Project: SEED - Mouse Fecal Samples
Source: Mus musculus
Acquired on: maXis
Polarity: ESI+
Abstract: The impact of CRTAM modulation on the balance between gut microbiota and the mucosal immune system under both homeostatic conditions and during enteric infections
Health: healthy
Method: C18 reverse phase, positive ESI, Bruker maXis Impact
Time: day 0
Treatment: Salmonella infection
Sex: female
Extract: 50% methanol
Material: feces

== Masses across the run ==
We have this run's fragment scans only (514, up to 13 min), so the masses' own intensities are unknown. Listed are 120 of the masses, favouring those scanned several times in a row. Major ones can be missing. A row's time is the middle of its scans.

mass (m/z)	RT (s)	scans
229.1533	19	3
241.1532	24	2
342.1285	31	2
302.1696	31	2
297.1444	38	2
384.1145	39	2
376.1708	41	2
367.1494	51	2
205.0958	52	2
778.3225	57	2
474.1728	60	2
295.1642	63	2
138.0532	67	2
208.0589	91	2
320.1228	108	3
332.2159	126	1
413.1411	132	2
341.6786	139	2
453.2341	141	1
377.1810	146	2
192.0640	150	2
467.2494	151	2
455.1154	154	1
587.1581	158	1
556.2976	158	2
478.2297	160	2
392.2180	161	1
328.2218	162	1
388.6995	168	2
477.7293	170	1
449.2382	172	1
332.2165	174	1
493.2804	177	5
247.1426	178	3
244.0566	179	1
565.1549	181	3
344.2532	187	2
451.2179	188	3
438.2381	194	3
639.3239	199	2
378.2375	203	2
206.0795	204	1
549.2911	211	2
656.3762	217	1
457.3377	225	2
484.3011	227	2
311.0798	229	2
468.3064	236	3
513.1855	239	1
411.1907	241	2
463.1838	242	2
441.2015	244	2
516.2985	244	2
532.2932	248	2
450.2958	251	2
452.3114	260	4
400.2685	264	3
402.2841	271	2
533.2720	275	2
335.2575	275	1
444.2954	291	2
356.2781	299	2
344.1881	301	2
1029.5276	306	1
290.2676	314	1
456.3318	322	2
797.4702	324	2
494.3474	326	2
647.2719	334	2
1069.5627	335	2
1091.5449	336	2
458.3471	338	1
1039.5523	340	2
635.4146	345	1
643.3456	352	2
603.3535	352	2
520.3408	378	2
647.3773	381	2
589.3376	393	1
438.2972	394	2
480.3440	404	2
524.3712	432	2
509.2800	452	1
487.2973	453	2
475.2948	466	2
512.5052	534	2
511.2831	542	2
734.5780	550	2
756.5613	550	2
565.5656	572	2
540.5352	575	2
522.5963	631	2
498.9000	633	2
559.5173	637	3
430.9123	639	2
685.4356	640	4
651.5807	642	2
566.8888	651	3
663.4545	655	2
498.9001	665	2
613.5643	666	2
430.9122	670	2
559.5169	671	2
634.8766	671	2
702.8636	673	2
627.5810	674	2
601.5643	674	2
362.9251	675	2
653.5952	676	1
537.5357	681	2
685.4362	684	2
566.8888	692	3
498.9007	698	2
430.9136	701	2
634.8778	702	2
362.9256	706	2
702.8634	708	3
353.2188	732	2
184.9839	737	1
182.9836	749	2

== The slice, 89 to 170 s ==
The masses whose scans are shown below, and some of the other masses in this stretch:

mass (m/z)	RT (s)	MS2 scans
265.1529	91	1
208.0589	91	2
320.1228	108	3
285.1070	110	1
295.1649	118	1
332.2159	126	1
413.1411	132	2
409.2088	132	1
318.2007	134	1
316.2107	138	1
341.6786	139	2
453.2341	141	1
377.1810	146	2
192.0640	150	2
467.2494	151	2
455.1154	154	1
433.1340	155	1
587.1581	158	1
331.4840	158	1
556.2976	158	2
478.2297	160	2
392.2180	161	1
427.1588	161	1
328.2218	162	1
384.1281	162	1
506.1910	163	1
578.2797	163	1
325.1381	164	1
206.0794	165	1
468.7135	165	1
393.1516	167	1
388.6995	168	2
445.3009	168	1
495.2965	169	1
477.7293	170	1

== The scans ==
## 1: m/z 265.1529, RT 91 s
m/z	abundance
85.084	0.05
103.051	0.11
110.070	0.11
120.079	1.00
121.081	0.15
Tentatively Phenylalanylvaline, CC(C)C(NC(=O)C(N)Cc1ccccc1)C(=O)O or a related isomer (C14H20N2O3, [M+H]+). Class: Carboxylic acids and derivatives.
Candidates for C14H20N2O3 [M+H]+, with the chance of each: Phenylalanylvaline, CC(C)C(NC(=O)C(N)Cc1ccccc1)C(=O)O: 0.39; not listed: 0.61
Peak formulas, by exact mass: 120.079 C8H10N+

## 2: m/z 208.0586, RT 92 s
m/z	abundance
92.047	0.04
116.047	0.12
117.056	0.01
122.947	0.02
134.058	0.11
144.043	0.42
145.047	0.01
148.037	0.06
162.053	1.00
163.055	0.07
Ion C10H10NO4+, likely [M+H]+ of C10H9NO4; structure open. Class: Indoles and derivatives.
Candidates for C10H9NO4 [M+H]+, with the chance of each: 2-(7-hydroxy-2-oxo-1,3-dihydroindol-3-yl)acetic acid, O=C(O)CC1C(=O)Nc2c(O)cccc21: 0.14; 2-(6-hydroxy-2-oxo-1,3-dihydroindol-3-yl)acetic acid, O=C(O)CC1C(=O)Nc2cc(O)ccc21: 0.05; 2-(5-hydroxy-2-oxo-1,3-dihydroindol-3-yl)acetic acid, O=C(O)CC1C(=O)Nc2ccc(O)cc21 (in silico): 0.03; not listed: 0.78
Peak formulas, by exact mass: 116.047 C8H6N+ (C2H4O4 lost); 134.058 C8H8NO+ (C2H2O3 lost); 144.043 C9H6NO+ (CH2O2 + H2O lost); 148.037 C8H6NO2+ (C2H4O2 lost); 162.053 C9H8NO2+ (CH2O2 lost)

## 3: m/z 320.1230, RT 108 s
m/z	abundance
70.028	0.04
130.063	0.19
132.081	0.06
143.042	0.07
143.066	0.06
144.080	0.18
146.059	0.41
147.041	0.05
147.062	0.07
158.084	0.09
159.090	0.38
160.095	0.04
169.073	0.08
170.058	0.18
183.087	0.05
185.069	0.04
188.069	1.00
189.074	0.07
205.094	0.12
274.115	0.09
Tentatively aspartyltryptophan, NC(CC(=O)O)C(=O)NC(Cc1c[nH]c2ccccc12)C(=O)O or a related isomer (C15H17N3O5, [M+H]+). Class: Carboxylic acids and derivatives.
Peak formulas, by exact mass: 130.063 C9H8N+; 144.080 C10H10N+; 146.059 C9H8NO+; 159.090 C10H11N2+; 169.073 C11H9N2+; 170.058 C11H8NO+; 185.069 C11H9N2O+; 188.069 C11H10NO2+; 205.094 C11H13N2O2+; 274.115 C14H16N3O3+ (CH2O2 lost)

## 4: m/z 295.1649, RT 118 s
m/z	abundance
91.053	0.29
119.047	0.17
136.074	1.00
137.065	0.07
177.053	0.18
Ion C15H23N2O4+, likely [M+H]+ of C15H22N2O4; structure open. Class: Carboxylic acids and derivatives.
Candidates for C15H22N2O4 [M+H]+, with the chance of each: H-Tyr-Leu-OH, CC(C)CC(NC(=O)C(N)Cc1ccc(O)cc1)C(=O)O: 0.07; H-Tyr-Ile-OH, CCC(C)C(NC(=O)C(N)Cc1ccc(O)cc1)C(=O)O: 0.05; not listed: 0.88
Peak formulas, by exact mass: 91.053 C7H7+; 119.047 C8H7O+; 136.074 C8H10NO+; 177.053 C10H9O3+

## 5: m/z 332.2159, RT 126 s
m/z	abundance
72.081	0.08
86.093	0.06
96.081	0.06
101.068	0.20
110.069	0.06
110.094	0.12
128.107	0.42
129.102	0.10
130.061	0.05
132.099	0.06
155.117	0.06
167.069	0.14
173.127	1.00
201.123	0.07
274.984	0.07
Ion C15H30N3O5+, likely [M+H]+ of C15H29N3O5; structure open.
Candidates for C15H29N3O5 [M+H]+, with the chance of each: Thr-Val-Ile, CCC(C)C(NC(=O)C(NC(=O)C(N)C(C)O)C(C)C)C(=O)O: 0.19; Thr-Val-Leu, CC(C)CC(NC(=O)C(NC(=O)C(N)C(C)O)C(C)C)C(=O)O: 0.17; not listed: 0.64
Peak formulas, by exact mass: 72.081 C4H10N+; 96.081 C6H10N+; 101.068 C4H9N2O+; 110.069 C5H8N3+; 110.094 C7H12N+; 128.107 C7H14NO+; 129.102 C6H13N2O+; 155.117 C8H15N2O+; 167.069 C9H11O3+; 173.127 C8H17N2O2+; 201.123 C9H17N2O3+

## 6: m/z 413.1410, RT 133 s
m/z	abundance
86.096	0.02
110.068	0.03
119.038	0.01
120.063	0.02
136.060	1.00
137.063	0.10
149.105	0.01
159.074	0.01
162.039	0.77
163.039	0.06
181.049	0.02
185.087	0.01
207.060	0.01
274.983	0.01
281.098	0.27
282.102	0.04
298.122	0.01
C15H20N6O8, seen as [M+H]+. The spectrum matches N6-Threonylcarbamoyladenosine, OCC1OC(n2cnc3c(NC(=O)NC(C(=O)O)C(C)O)ncnc32)C(O)C1O (MSI level 2). (Purine nucleosides).
Peak formulas, by exact mass: 163.039 C9H7O3+; 281.098 C10H13N6O4+

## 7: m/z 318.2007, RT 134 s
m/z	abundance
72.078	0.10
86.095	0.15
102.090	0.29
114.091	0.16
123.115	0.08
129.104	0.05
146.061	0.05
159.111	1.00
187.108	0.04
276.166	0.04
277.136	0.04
Ion C14H28N3O5+, likely [M+H]+ of C14H27N3O5; structure open. Class: Carboxylic acids and derivatives.
Candidates for C14H27N3O5 [M+H]+, with the chance of each: Ser-Val-Leu, CC(C)CC(NC(=O)C(NC(=O)C(N)CO)C(C)C)C(=O)O: 0.14; Ser-Val-Ile, CCC(C)C(NC(=O)C(NC(=O)C(N)CO)C(C)C)C(=O)O: 0.07; not listed: 0.79
Peak formulas, by exact mass: 86.095 C5H12N+; 102.090 C5H12NO+; 114.091 C6H12NO+; 123.115 C9H15+; 159.111 C7H15N2O2+

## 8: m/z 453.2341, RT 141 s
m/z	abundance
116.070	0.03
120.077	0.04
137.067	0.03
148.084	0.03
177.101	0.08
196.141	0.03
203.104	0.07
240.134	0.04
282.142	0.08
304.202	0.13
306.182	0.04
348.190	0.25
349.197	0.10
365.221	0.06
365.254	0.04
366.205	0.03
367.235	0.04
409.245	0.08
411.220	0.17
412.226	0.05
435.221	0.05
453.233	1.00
Ion formula probably C21H33N4O7+. A better scan would help confirm this.
Peak formulas, by exact mass: 116.070 C5H10NO2+; 148.084 C8H10N3+; 177.101 C10H13N2O+; 196.141 C10H18N3O+; 282.142 C13H20N3O4+; 304.202 C17H26N3O2+; 348.190 C18H26N3O4+; 365.254 C19H33N4O3+ (C2O4 lost); 367.235 C18H31N4O4+ (C3H2O3 lost); 409.245 C20H33N4O5+ (CO2 lost); 411.220 C19H31N4O6+ (C2H2O lost); 435.221 C21H31N4O6+ (H2O lost); 453.233 precursor

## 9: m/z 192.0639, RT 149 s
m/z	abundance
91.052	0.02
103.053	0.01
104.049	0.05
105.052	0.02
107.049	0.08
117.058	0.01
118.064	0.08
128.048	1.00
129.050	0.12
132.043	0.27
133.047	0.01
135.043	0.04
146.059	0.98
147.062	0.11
Neutral formula C10H9NO3 ([M+H]+); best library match (2-oxo-2,3-dihydro-1H-indol-3-yl)acetic acid, SMILES O=C(O)CC1C(O)=Nc2ccccc21. Could also be 2-oxo-1,2,3,4-tetrahydroquinoline-4-carboxylic acid (O=C1CC(C(=O)O)c2ccccc2N1). (Organoheterocyclic compounds / Indoles and derivatives).
Peak formulas, by exact mass: 91.052 C7H7+; 104.049 C7H6N+ (C3H4O3 lost); 118.064 C8H8N+ (C2H2O3 lost); 128.048 C9H6N+ (CH2O2 + H2O lost); 132.043 C8H6NO+ (C2H4O2 lost); 146.059 C9H8NO+ (CH2O2 lost)

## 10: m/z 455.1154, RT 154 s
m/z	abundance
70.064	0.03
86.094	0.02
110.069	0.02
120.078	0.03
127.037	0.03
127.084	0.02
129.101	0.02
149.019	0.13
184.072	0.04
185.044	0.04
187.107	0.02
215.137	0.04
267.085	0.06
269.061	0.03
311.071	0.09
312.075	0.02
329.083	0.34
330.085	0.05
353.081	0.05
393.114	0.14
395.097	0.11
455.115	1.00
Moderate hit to Licoagroside B, c1(=O)ccoc(C)c1OC1OC(COC(=O)CC(C)(O)CC(=O)O)C(O)C(O)C1O; C18H24O12 as [M+Na]+. The formula is firmer than the structure. Belongs to Saccharolipids.
Peak formulas, by exact mass: 127.037 C6H7O3+; 149.019 C6H6NaO3+; 185.044 C8H9O5+; 267.085 C13H15O6+; 393.114 C17H22NaO9+ (CH2O3 lost); 395.097 C18H19O10+; 455.115 precursor

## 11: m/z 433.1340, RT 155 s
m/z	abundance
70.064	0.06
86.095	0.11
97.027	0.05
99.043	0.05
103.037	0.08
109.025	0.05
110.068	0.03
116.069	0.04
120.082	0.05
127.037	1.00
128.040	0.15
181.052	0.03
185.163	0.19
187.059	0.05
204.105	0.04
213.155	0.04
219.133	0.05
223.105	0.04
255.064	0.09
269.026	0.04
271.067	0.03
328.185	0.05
Elutes with scan 10, and together they fit one molecule, C18H24O12, as [M+Na]+ there and [M+H]+ here. Without that clue: By mass alone: 103.037 C4H7O3+, 86.095 C5H12N+, 70.064 C4H8N+.

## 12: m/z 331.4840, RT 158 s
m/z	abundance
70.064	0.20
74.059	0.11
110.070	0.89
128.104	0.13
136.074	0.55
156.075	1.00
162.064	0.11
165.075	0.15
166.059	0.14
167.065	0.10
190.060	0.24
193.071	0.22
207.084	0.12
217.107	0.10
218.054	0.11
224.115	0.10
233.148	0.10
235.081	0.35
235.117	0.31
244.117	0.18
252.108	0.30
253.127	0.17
By mass alone: 74.059 C3H8NO+, 70.064 C4H8N+.

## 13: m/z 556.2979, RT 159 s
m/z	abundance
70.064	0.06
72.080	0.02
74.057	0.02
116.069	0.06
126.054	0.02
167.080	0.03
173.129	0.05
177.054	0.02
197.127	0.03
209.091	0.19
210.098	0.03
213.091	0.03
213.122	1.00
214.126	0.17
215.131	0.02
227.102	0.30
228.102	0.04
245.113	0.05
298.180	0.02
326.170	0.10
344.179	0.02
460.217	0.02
Ion C25H42N5O9+, likely [M+H]+ of C25H41N5O9; structure open.
Candidates for C25H41N5O9 [M+H]+, with the chance of each: CC(=O)NC(C(=O)NC(C(=O)NC(C(=O)N1CCCC1C(=O)N1CCCC1C(=O)O)C(C)C)C(C)O)C(C)O (in silico): 0.21; not listed: 0.79
Peak formulas, by exact mass: 70.064 C4H8N+; 116.069 C5H10NO2+; 209.091 C10H13N2O3+; 213.122 C10H17N2O3+; 227.102 C10H15N2O4+; 326.170 C15H24N3O5+

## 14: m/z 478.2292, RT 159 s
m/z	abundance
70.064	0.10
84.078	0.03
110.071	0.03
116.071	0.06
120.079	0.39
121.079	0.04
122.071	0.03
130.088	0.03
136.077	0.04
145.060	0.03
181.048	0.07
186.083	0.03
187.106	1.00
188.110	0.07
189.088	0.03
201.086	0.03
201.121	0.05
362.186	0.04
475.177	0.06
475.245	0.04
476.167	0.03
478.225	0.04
Ion C22H32N5O7+, likely [M+H]+ of C22H31N5O7; structure open. Class: Polypeptides.
Candidates for C22H31N5O7 [M+H]+, with the chance of each: CC(NC(=O)C1CCCN1C(=O)C(Cc1ccccc1)NC(=O)C(CO)NC(=O)CN)C(=O)O (in silico): 0.10; not listed: 0.90
Peak formulas, by exact mass: 70.064 C4H8N+; 116.071 C5H10NO2+; 120.079 C8H10N+; 187.106 C8H15N2O3+; 201.121 C9H17N2O3+; 362.186 C15H28N3O7+; 478.225 precursor

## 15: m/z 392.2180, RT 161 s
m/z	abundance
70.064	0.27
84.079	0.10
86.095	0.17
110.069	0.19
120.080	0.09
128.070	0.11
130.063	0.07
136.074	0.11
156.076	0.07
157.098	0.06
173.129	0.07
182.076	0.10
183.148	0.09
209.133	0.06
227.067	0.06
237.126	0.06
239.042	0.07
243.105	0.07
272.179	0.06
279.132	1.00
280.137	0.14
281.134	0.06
Tentatively Ile-Pro-Tyr, CCC(C)C(N)C(=O)N1CCCC1C(=O)NC(Cc1ccc(O)cc1)C(=O)O or a related isomer (C20H29N3O5, [M+H]+).
Candidates for C20H29N3O5 [M+H]+, with the chance of each: Ile-Pro-Tyr, CCC(C)C(N)C(=O)N1CCCC1C(=O)NC(Cc1ccc(O)cc1)C(=O)O: 0.10; Leu-Pro-Tyr, CC(C)CC(N)C(=O)N1CCCC1C(=O)NC(Cc1ccc(O)cc1)C(=O)O: 0.04; not listed: 0.86
Peak formulas, by exact mass: 70.064 C4H8N+; 84.079 C5H10N+; 86.095 C5H12N+; 110.069 C5H8N3+; 120.080 C8H10N+; 128.070 C6H10NO2+; 130.063 C9H8N+; 136.074 C8H10NO+; 156.076 C6H10N3O2+; 173.129 C13H17+; 182.076 C4H12N3O5+; 183.148 C10H19N2O+; 237.126 C17H17O+; 279.132 C14H19N2O4+

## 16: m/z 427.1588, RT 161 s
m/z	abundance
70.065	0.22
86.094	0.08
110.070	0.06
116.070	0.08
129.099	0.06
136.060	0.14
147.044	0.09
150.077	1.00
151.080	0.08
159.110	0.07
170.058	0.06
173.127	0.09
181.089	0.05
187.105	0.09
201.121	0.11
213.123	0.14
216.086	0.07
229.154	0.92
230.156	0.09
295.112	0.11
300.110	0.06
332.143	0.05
Mass differences fit C5H8O4 to 295.112. By mass alone: 116.070 C5H10NO2+, 86.094 C5H12N+, 70.065 C4H8N+.

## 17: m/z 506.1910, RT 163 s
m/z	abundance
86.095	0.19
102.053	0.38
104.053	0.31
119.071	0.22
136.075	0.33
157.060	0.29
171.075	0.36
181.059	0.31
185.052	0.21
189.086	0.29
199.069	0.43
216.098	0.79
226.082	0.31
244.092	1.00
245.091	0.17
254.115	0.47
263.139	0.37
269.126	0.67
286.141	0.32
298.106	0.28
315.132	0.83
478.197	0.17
Ion C27H28N3O7+, likely [M+H]+ of C27H27N3O7; structure open. Class: Carboxylic acids and derivatives. A better scan would help confirm this.
Candidates for C27H27N3O7 [M+H]+, with the chance of each: NC1Cc2ccc(O)c(c2)Oc2ccc(cc2)CC(C(=O)O)NC(=O)C(Cc2ccc(O)cc2)NC1=O (in silico): 0.13; not listed: 0.87
Peak formulas, by exact mass: 86.095 C5H12N+; 102.053 C4H8NO2+; 136.075 C8H10NO+; 157.060 C6H9N2O3+; 171.075 C7H11N2O3+; 181.059 C8H9N2O3+; 189.086 C7H13N2O4+; 199.069 C8H11N2O4+; 244.092 C9H14N3O5+; 245.091 C13H13N2O3+; 254.115 C16H16NO2+; 269.126 C16H17N2O2+; 286.141 C17H20NO3+; 298.106 C17H16NO4+; 478.197 C26H28N3O6+ (CO lost)

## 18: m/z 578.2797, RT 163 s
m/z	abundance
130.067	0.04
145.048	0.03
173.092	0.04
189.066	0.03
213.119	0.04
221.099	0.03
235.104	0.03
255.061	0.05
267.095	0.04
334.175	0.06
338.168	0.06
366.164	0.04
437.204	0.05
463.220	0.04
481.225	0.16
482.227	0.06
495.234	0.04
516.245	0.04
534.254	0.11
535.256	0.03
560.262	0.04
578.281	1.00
Elutes with scan 13, and together they fit one molecule, C25H41N5O9, as [M+H]+ there and [M+Na]+ here. So this ion is probably C25H41N5NaO9+.
Peak formulas, by exact mass: 560.262 C25H39N5NaO8+ (H2O lost); 578.281 precursor

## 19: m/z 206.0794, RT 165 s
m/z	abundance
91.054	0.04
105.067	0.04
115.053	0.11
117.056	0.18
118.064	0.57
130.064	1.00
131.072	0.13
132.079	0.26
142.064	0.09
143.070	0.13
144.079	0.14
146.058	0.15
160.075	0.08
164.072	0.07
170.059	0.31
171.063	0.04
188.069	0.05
Putatively Indolelactic acid (C11H11NO3, [M+H]+): O=C(O)C(O)Cc1c[nH]c2ccccc12. Class: Indoles and derivatives.
Peak formulas, by exact mass: 115.053 C9H7+ (C2H5NO3 lost); 118.064 C8H8N+ (C3H4O3 lost); 130.064 C9H8N+ indolylmethyl (quinolinium); 132.079 C9H10N+ (C2H2O3 lost); 142.064 C10H8N+ (CH2O2 + H2O lost); 144.079 C10H10N+ (CH2O3 lost); 146.058 C9H8NO+ (C2H4O2 lost); 160.075 C10H10NO+ (CH2O2 lost); 170.059 C11H8NO+ (2 H2O lost); 188.069 C11H10NO2+ (H2O lost)

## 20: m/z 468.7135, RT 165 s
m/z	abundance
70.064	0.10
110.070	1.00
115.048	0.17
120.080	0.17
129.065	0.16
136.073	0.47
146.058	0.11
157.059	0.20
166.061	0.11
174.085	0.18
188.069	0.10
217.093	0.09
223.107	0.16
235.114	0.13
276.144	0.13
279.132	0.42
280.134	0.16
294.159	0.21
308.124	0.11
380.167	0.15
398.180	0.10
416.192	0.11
By mass alone: 70.064 C4H8N+.

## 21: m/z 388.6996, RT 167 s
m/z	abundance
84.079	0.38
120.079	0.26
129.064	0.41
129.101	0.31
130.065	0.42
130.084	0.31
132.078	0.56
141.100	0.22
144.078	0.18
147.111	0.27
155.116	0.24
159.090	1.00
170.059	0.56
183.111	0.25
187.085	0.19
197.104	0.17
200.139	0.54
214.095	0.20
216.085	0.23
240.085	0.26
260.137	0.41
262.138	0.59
By mass alone: 130.065 C9H8N+, 84.079 C5H10N+.

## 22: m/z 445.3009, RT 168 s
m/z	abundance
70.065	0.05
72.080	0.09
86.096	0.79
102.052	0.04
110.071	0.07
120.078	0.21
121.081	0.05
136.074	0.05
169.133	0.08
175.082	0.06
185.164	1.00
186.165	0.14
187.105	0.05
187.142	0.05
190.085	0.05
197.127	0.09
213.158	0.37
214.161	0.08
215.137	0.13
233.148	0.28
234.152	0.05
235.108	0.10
Ion C21H41N4O6+, likely [M+H]+ of C21H40N4O6; structure open.
Peak formulas, by exact mass: 70.065 C4H8N+; 72.080 C4H10N+; 86.096 C5H12N+; 110.071 C5H8N3+; 120.078 C8H10N+; 136.074 C8H10NO+; 169.133 C9H17N2O+; 175.082 C5H11N4O3+; 185.164 C10H21N2O+; 187.105 C8H15N2O3+; 187.142 C9H19N2O2+; 190.085 C11H12NO2+; 197.127 C10H17N2O2+; 213.158 C11H21N2O2+; 215.137 C10H19N2O3+; 233.148 C10H21N2O4+; 235.108 C17H15O+

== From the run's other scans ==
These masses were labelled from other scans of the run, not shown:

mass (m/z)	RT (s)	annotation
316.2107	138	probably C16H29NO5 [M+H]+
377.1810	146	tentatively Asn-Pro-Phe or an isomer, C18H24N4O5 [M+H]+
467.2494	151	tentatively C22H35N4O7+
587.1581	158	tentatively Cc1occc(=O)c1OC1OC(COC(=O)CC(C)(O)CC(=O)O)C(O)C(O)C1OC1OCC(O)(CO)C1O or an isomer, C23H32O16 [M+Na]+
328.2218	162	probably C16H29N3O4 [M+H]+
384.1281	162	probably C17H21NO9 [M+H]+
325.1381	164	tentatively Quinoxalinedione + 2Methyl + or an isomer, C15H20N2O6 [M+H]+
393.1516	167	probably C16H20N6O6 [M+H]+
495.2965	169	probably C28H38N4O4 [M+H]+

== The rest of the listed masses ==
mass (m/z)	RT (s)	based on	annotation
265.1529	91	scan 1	tentatively Phenylalanylvaline or an isomer, C14H20N2O3 [M+H]+
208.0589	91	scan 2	probably C10H9NO4 [M+H]+
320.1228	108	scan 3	tentatively aspartyltryptophan or an isomer, C15H17N3O5 [M+H]+
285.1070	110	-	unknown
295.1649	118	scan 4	probably C15H22N2O4 [M+H]+
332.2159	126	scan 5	probably C15H29N3O5 [M+H]+
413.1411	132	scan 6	putatively N6-Threonylcarbamoyladenosine, C15H20N6O8 [M+H]+
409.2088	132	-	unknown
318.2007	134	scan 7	probably C14H27N3O5 [M+H]+
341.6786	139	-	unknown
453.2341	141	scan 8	tentatively C21H33N4O7+
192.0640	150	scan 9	putatively (2-oxo-2,3-dihydro-1H-indol-3-yl)acetic acid or an isomer, C10H9NO3 [M+H]+
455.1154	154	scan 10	tentatively Licoagroside B or an isomer, C18H24O12 [M+Na]+
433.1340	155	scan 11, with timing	probably [M+H]+ of the molecule that gives 455.1154 (tentatively Licoagroside B or an isomer)
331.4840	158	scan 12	unknown
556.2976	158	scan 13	probably C25H41N5O9 [M+H]+
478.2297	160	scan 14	probably C22H31N5O7 [M+H]+
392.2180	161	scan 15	tentatively Ile-Pro-Tyr or an isomer, C20H29N3O5 [M+H]+
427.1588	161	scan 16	unknown
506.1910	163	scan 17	probably C27H27N3O7 [M+H]+
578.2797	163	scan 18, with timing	probably [M+Na]+ of the molecule that gives 556.2976 (C25H41N5O9)
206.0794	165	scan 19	putatively Indolelactic acid, C11H11NO3 [M+H]+
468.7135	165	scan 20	unknown
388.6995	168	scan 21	unknown
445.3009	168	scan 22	probably C21H40N4O6 [M+H]+
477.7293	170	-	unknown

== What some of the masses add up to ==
- At 154 s, 2 masses probably come from one molecule, tentatively Licoagroside B or an isomer (C18H24O12): 455.1154 [M+Na]+ and 433.1340 [M+H]+.
- At 158 s, 2 masses probably come from one molecule, C25H41N5O9: 556.2976 [M+H]+ and 578.2797 [M+Na]+.